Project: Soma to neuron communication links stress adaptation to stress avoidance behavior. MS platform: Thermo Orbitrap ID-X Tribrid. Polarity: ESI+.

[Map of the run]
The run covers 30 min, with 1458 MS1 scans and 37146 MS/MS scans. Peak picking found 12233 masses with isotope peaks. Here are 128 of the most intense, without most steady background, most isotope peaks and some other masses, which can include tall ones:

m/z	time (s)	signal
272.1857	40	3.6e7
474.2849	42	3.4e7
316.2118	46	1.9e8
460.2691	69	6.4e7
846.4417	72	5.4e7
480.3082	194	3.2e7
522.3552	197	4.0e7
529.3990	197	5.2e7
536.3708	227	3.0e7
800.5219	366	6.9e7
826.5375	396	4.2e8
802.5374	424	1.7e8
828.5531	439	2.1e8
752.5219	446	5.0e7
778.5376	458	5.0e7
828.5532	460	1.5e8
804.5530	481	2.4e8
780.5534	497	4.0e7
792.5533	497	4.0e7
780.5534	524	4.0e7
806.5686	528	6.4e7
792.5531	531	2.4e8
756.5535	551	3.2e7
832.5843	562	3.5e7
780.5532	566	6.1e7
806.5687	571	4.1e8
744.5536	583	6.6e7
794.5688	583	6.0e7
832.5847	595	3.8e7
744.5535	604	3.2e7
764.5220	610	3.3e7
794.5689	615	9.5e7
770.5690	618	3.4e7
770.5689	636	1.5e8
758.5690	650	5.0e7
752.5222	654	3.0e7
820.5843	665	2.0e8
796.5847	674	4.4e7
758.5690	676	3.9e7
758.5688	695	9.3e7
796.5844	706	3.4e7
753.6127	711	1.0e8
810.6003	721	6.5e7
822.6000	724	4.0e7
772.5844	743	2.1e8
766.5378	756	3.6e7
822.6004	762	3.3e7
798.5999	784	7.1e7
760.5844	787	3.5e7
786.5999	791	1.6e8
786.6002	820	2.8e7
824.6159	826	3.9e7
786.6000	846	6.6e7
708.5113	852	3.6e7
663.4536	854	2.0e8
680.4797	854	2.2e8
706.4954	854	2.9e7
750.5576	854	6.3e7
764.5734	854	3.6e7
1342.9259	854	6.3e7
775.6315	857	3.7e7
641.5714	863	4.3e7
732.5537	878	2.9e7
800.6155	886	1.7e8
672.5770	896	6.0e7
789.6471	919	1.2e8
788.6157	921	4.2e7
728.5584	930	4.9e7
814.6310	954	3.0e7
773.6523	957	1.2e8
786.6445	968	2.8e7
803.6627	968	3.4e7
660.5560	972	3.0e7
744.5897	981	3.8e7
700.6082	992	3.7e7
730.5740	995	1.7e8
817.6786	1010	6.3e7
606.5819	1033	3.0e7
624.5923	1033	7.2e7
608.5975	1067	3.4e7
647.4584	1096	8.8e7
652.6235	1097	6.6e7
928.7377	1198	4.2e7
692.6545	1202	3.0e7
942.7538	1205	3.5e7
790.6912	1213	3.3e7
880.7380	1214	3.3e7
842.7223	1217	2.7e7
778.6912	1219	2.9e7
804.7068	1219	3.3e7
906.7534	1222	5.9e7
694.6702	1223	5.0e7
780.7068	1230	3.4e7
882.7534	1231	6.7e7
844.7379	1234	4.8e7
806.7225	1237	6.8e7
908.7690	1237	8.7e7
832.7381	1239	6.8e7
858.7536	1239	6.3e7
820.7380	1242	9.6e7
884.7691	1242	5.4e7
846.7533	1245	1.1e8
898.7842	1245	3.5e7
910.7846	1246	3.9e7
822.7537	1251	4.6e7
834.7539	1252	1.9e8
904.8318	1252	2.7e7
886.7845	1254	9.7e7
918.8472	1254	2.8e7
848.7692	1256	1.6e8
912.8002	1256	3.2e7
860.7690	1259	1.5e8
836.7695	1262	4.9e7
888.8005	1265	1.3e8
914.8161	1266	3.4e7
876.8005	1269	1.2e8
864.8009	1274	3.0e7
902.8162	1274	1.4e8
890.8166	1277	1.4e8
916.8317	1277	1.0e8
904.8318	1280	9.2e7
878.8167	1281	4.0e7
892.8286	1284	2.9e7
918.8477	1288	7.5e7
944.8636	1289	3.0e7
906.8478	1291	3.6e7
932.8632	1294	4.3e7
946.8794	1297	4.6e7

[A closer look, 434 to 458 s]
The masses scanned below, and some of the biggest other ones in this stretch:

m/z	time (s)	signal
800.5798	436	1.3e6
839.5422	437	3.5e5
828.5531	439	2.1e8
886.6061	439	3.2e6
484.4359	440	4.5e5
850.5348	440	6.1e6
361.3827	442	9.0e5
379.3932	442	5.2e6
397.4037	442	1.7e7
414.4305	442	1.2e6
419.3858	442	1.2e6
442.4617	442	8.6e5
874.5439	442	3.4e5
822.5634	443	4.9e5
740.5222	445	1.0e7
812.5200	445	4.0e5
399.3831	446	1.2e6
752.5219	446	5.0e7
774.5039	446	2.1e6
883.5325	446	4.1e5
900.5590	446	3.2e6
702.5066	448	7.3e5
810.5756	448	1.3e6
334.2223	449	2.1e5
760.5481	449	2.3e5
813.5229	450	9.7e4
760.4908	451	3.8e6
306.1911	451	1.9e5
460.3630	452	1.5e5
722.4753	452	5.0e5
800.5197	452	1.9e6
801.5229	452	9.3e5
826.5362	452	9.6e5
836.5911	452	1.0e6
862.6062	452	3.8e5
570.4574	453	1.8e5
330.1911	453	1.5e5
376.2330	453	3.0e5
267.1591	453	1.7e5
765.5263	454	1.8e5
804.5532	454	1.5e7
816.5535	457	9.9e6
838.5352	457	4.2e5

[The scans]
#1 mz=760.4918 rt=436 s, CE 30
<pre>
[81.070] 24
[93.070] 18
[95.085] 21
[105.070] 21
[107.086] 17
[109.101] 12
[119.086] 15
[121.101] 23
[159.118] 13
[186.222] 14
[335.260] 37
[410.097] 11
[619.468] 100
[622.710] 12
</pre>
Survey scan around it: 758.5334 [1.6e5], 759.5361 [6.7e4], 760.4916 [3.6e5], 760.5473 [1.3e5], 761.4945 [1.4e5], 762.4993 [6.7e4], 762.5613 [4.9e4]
Lipid: PE 38:8 (C43H70NO8P, [M+H]+).

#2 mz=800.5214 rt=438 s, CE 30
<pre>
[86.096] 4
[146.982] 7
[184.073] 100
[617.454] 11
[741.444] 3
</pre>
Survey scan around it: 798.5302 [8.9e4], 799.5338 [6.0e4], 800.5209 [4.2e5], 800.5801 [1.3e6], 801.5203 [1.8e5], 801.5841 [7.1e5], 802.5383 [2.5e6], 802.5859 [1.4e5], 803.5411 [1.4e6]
C46H75NO8P+; most likely C46H74NO8P as [M+H]+. No structure assigned. Estimated probability 0.95. Class: Glycerophospholipids.

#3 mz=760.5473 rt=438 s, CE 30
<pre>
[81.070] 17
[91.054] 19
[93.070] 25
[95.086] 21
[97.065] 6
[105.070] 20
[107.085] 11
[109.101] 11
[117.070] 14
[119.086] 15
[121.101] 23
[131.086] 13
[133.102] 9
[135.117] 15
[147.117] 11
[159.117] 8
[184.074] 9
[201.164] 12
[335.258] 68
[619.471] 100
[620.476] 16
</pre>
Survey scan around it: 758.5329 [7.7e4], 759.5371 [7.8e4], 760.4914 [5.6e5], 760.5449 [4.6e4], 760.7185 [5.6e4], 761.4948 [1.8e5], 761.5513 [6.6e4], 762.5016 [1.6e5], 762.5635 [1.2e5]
Fragments with one fitting formula: 121.101 C9H13+, 105.070 C8H9+, 95.086 C7H11+, 93.070 C7H9+, 91.054 C7H7+. Possible markers: 91.054 (benzyl or tropylium). No confident formula. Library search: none. The spectrum may be mixed.

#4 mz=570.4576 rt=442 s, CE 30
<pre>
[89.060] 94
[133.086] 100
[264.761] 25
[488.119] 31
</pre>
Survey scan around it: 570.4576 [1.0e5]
C29H64NO9+; most likely C29H60O9 as [M+NH4]+. No structure assigned. Estimated probability 0.86. Class: Organooxygen compounds. This scan alone may not settle the call.
Chance of each structure for C29H60O9 [M+NH4]+:
- CCCCCCCCCCCCCOCCOCCOCCOCCOCCOCCOCCOCCO, p=29%
- CC(C)CCCCCCCCCCOCCOCCOCCOCCOCCOCCOCCOCCO, p=4%
- CCCCCCCCCCCCOCC(C)OCCOCCOCCOCCOCCOCCOCCO, p=3%
- something else, p=64%

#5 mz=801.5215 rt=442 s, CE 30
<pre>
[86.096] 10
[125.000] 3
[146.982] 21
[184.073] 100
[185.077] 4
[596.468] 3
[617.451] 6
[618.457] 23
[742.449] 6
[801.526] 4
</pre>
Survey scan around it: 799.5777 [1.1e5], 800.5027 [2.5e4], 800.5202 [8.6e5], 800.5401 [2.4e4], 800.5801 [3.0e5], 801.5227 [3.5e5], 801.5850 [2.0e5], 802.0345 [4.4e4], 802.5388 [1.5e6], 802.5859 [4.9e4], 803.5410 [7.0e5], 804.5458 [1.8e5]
Ion formula C44H76NNaO8P+; adduct and structure open. Estimated probability 0.93. Class: Glycerophospholipids. What was isolated is the M+1 isotope of that ion.

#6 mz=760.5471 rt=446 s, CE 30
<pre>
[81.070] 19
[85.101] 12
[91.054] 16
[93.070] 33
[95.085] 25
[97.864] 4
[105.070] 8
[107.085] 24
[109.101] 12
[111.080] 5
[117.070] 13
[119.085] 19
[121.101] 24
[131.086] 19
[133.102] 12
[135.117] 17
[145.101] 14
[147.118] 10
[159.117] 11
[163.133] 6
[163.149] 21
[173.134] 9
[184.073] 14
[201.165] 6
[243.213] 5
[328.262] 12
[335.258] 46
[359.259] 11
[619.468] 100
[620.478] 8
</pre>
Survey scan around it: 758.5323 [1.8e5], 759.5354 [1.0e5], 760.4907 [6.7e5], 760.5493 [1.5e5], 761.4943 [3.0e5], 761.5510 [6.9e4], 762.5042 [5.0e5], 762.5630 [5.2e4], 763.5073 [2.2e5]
Fragments with one fitting formula: 121.101 C9H13+, 107.085 C8H11+, 95.085 C7H11+, 93.070 C7H9+, 81.070 C6H9+. No confident formula. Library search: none. The spectrum may be mixed.

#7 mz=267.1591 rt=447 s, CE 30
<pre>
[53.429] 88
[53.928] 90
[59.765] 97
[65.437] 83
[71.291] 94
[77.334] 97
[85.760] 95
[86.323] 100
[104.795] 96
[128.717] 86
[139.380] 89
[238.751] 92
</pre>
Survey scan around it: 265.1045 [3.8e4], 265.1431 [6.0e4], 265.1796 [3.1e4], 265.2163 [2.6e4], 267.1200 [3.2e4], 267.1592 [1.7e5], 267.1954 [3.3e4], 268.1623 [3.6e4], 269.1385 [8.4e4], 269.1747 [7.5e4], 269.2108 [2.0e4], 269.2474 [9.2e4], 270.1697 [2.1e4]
Ion formula probably C15H23O4+. This scan alone may not settle the call. Some main peaks are unassigned, so the spectrum may be mixed.

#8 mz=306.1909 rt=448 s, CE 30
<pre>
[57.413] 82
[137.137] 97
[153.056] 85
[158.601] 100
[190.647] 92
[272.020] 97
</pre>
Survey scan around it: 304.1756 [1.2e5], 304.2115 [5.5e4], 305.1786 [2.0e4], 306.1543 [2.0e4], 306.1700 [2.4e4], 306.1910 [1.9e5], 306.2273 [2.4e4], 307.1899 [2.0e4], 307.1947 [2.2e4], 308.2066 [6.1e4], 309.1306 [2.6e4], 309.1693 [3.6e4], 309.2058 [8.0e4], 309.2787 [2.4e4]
Ion formula probably C14H28NO6+. This scan alone may not settle the call. Some main peaks are unassigned, so the spectrum may be mixed.

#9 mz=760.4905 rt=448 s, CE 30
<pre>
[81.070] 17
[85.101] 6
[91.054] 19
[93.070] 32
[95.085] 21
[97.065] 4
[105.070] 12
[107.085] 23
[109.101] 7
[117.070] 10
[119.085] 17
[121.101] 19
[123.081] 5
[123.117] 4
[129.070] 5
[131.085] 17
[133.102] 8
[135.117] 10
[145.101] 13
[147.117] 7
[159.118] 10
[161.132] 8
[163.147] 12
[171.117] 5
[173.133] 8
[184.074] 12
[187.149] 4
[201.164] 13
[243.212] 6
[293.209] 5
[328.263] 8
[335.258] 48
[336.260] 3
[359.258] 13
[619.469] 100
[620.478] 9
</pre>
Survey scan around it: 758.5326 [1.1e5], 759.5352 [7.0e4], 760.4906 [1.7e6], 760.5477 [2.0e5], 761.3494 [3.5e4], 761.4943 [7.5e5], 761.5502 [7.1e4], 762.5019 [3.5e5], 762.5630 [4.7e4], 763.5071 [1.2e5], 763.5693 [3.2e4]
Ion formula C43H71NO8P+; adduct and structure open. Estimated probability 1.00. Class: Glycerophospholipids.

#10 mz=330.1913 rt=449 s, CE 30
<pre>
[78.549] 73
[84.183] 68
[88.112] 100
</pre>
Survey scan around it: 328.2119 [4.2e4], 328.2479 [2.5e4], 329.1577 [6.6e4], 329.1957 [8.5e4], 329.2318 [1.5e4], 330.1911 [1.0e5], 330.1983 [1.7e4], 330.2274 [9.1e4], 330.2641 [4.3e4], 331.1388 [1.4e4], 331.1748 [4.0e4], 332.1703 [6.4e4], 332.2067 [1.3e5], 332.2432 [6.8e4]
Ion formula probably C16H28NO6+. This scan alone may not settle the call. Some main peaks are unassigned, so the spectrum may be mixed. The spectrum may be mixed.

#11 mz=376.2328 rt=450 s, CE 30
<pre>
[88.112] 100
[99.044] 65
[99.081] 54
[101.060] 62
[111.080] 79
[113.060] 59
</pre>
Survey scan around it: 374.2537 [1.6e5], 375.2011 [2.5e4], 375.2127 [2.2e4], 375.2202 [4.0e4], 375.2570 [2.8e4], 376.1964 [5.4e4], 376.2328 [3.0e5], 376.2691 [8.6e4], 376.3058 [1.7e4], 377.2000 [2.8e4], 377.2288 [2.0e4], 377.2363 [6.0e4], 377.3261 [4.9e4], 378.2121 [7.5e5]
Ion formula probably C18H34NO7+. Estimated probability 0.60.

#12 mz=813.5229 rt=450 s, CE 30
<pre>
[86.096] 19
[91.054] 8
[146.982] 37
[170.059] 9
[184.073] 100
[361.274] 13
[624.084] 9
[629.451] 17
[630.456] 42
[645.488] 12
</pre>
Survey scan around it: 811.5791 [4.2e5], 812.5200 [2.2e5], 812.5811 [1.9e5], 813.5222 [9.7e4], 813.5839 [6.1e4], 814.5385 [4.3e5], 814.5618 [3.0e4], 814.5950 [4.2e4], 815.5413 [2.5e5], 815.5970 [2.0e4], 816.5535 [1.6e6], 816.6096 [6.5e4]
Ion formula C45H76NNaO8P+; adduct and structure open. Estimated probability 0.96. Class: Glycerophospholipids. What was isolated is the M+1 isotope of that ion.

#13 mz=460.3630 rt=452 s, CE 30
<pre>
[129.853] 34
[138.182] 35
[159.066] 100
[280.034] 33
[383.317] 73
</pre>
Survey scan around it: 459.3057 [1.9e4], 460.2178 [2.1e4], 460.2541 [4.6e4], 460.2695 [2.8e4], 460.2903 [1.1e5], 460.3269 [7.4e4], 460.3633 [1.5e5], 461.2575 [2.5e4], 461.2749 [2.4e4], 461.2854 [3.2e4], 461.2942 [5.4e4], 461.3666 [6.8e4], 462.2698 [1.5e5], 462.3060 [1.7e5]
Ion formula probably C25H50NO6+. The spectrum may be mixed.

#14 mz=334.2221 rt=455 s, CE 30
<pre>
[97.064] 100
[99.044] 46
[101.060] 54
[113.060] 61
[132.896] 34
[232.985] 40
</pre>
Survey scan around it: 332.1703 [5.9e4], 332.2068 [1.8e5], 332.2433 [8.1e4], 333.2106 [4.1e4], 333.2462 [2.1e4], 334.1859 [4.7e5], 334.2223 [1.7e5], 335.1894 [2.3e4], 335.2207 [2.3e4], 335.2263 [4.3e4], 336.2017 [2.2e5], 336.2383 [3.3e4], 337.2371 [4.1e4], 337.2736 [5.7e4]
Ion formula probably C16H32NO6+. Estimated probability 0.62. The spectrum may be mixed.

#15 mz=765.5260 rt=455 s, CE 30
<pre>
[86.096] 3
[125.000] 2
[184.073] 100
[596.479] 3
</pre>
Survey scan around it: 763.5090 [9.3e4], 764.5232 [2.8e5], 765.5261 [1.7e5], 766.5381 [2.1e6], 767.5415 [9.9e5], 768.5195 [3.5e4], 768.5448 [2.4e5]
[M+H]+ of C43H74NO8P; a weak lead is CCC=CCC=CCC=CCCCCCCCC(=O)OC(COC(=O)CCCCC=CCC=CCC=CCCCCC)COP(=O)(O)OCCN(C)C or something close to it. Estimated probability 0.50. Class: Glycerophospholipids. What was isolated is the M+1 isotope of that ion.

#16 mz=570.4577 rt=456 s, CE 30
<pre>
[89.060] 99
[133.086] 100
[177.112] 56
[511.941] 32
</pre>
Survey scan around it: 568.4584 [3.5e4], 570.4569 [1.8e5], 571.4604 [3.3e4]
Ion formula probably C29H64NO9+. Estimated probability 0.62.

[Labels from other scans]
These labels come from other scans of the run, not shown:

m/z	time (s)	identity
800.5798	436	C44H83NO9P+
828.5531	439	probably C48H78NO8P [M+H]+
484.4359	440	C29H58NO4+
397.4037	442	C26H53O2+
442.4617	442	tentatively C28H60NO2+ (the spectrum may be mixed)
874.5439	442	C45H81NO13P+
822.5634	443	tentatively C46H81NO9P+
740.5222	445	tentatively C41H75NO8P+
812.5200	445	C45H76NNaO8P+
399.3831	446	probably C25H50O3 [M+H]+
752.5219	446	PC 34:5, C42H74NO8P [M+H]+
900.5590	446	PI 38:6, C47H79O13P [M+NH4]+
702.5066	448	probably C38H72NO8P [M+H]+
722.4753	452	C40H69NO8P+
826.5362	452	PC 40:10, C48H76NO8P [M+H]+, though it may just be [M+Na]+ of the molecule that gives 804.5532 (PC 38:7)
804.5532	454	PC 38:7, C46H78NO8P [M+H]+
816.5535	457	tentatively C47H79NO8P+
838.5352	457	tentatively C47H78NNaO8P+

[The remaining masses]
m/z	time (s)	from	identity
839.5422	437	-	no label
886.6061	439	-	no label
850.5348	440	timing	probably [M+Na]+ of the molecule that gives 828.5531 (C48H78NO8P)
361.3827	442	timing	probably [M+H-2H2O]+ of the molecule that gives 397.4037 (C26H52O2)
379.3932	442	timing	probably [M+H-H2O]+ of the molecule that gives 397.4037 (C26H52O2)
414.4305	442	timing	probably [M+NH4]+ of the molecule that gives 397.4037 (C26H52O2)
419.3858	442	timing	probably [M+Na]+ of the molecule that gives 397.4037 (C26H52O2)
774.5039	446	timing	probably [M+Na]+ of the molecule that gives 752.5219 (PC 34:5)
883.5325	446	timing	probably [M+H]+ of the molecule that gives 900.5590 (PI 38:6)
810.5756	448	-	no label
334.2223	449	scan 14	tentatively C16H32NO6+ (the spectrum may be mixed)
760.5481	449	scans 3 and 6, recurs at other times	no label (perhaps background, or a peak's tail)
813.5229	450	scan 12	perhaps an isotope peak of C45H76NNaO8P+
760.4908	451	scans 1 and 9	PE 38:8, C43H70NO8P [M+H]+
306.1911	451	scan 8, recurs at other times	tentatively C14H28NO6+ (the spectrum may be mixed) (perhaps background, or a peak's tail)
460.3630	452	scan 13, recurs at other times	tentatively C25H50NO6+ (the spectrum may be mixed) (perhaps background, or a peak's tail)
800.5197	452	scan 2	probably C46H74NO8P [M+H]+
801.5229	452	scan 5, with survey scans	probably an isotope peak of 800.5197
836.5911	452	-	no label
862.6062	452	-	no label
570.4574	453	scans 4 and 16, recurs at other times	probably C29H60O9 [M+NH4]+ (perhaps background, or a peak's tail)
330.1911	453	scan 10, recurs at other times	tentatively C16H28NO6+ (the spectrum may be mixed) (perhaps background, or a peak's tail)
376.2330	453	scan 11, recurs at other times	tentatively C18H34NO7+ (perhaps background, or a peak's tail)
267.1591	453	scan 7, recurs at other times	tentatively C15H23O4+ (the spectrum may be mixed) (perhaps background, or a peak's tail)
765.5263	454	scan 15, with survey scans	probably an isotope peak of 764.5231

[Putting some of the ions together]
- At 439 s, 2 masses probably come from one molecule, C48H78NO8P: 828.5531 [M+H]+ and 850.5348 [M+Na]+.
- At 442 s, 5 masses probably come from one molecule, C26H52O2: 397.4037 [M+H]+, 419.3858 [M+Na]+, 414.4305 [M+NH4]+, 379.3932 [M+H-H2O]+ and 361.3827 [M+H-2H2O]+.
- At 446 s, 2 masses probably come from one molecule, PC 34:5 (C42H74NO8P): 752.5219 [M+H]+ and 774.5039 [M+Na]+.
- At 446 s, 2 masses probably come from one molecule, PI 38:6 (C47H79O13P): 900.5590 [M+NH4]+ and 883.5325 [M+H]+.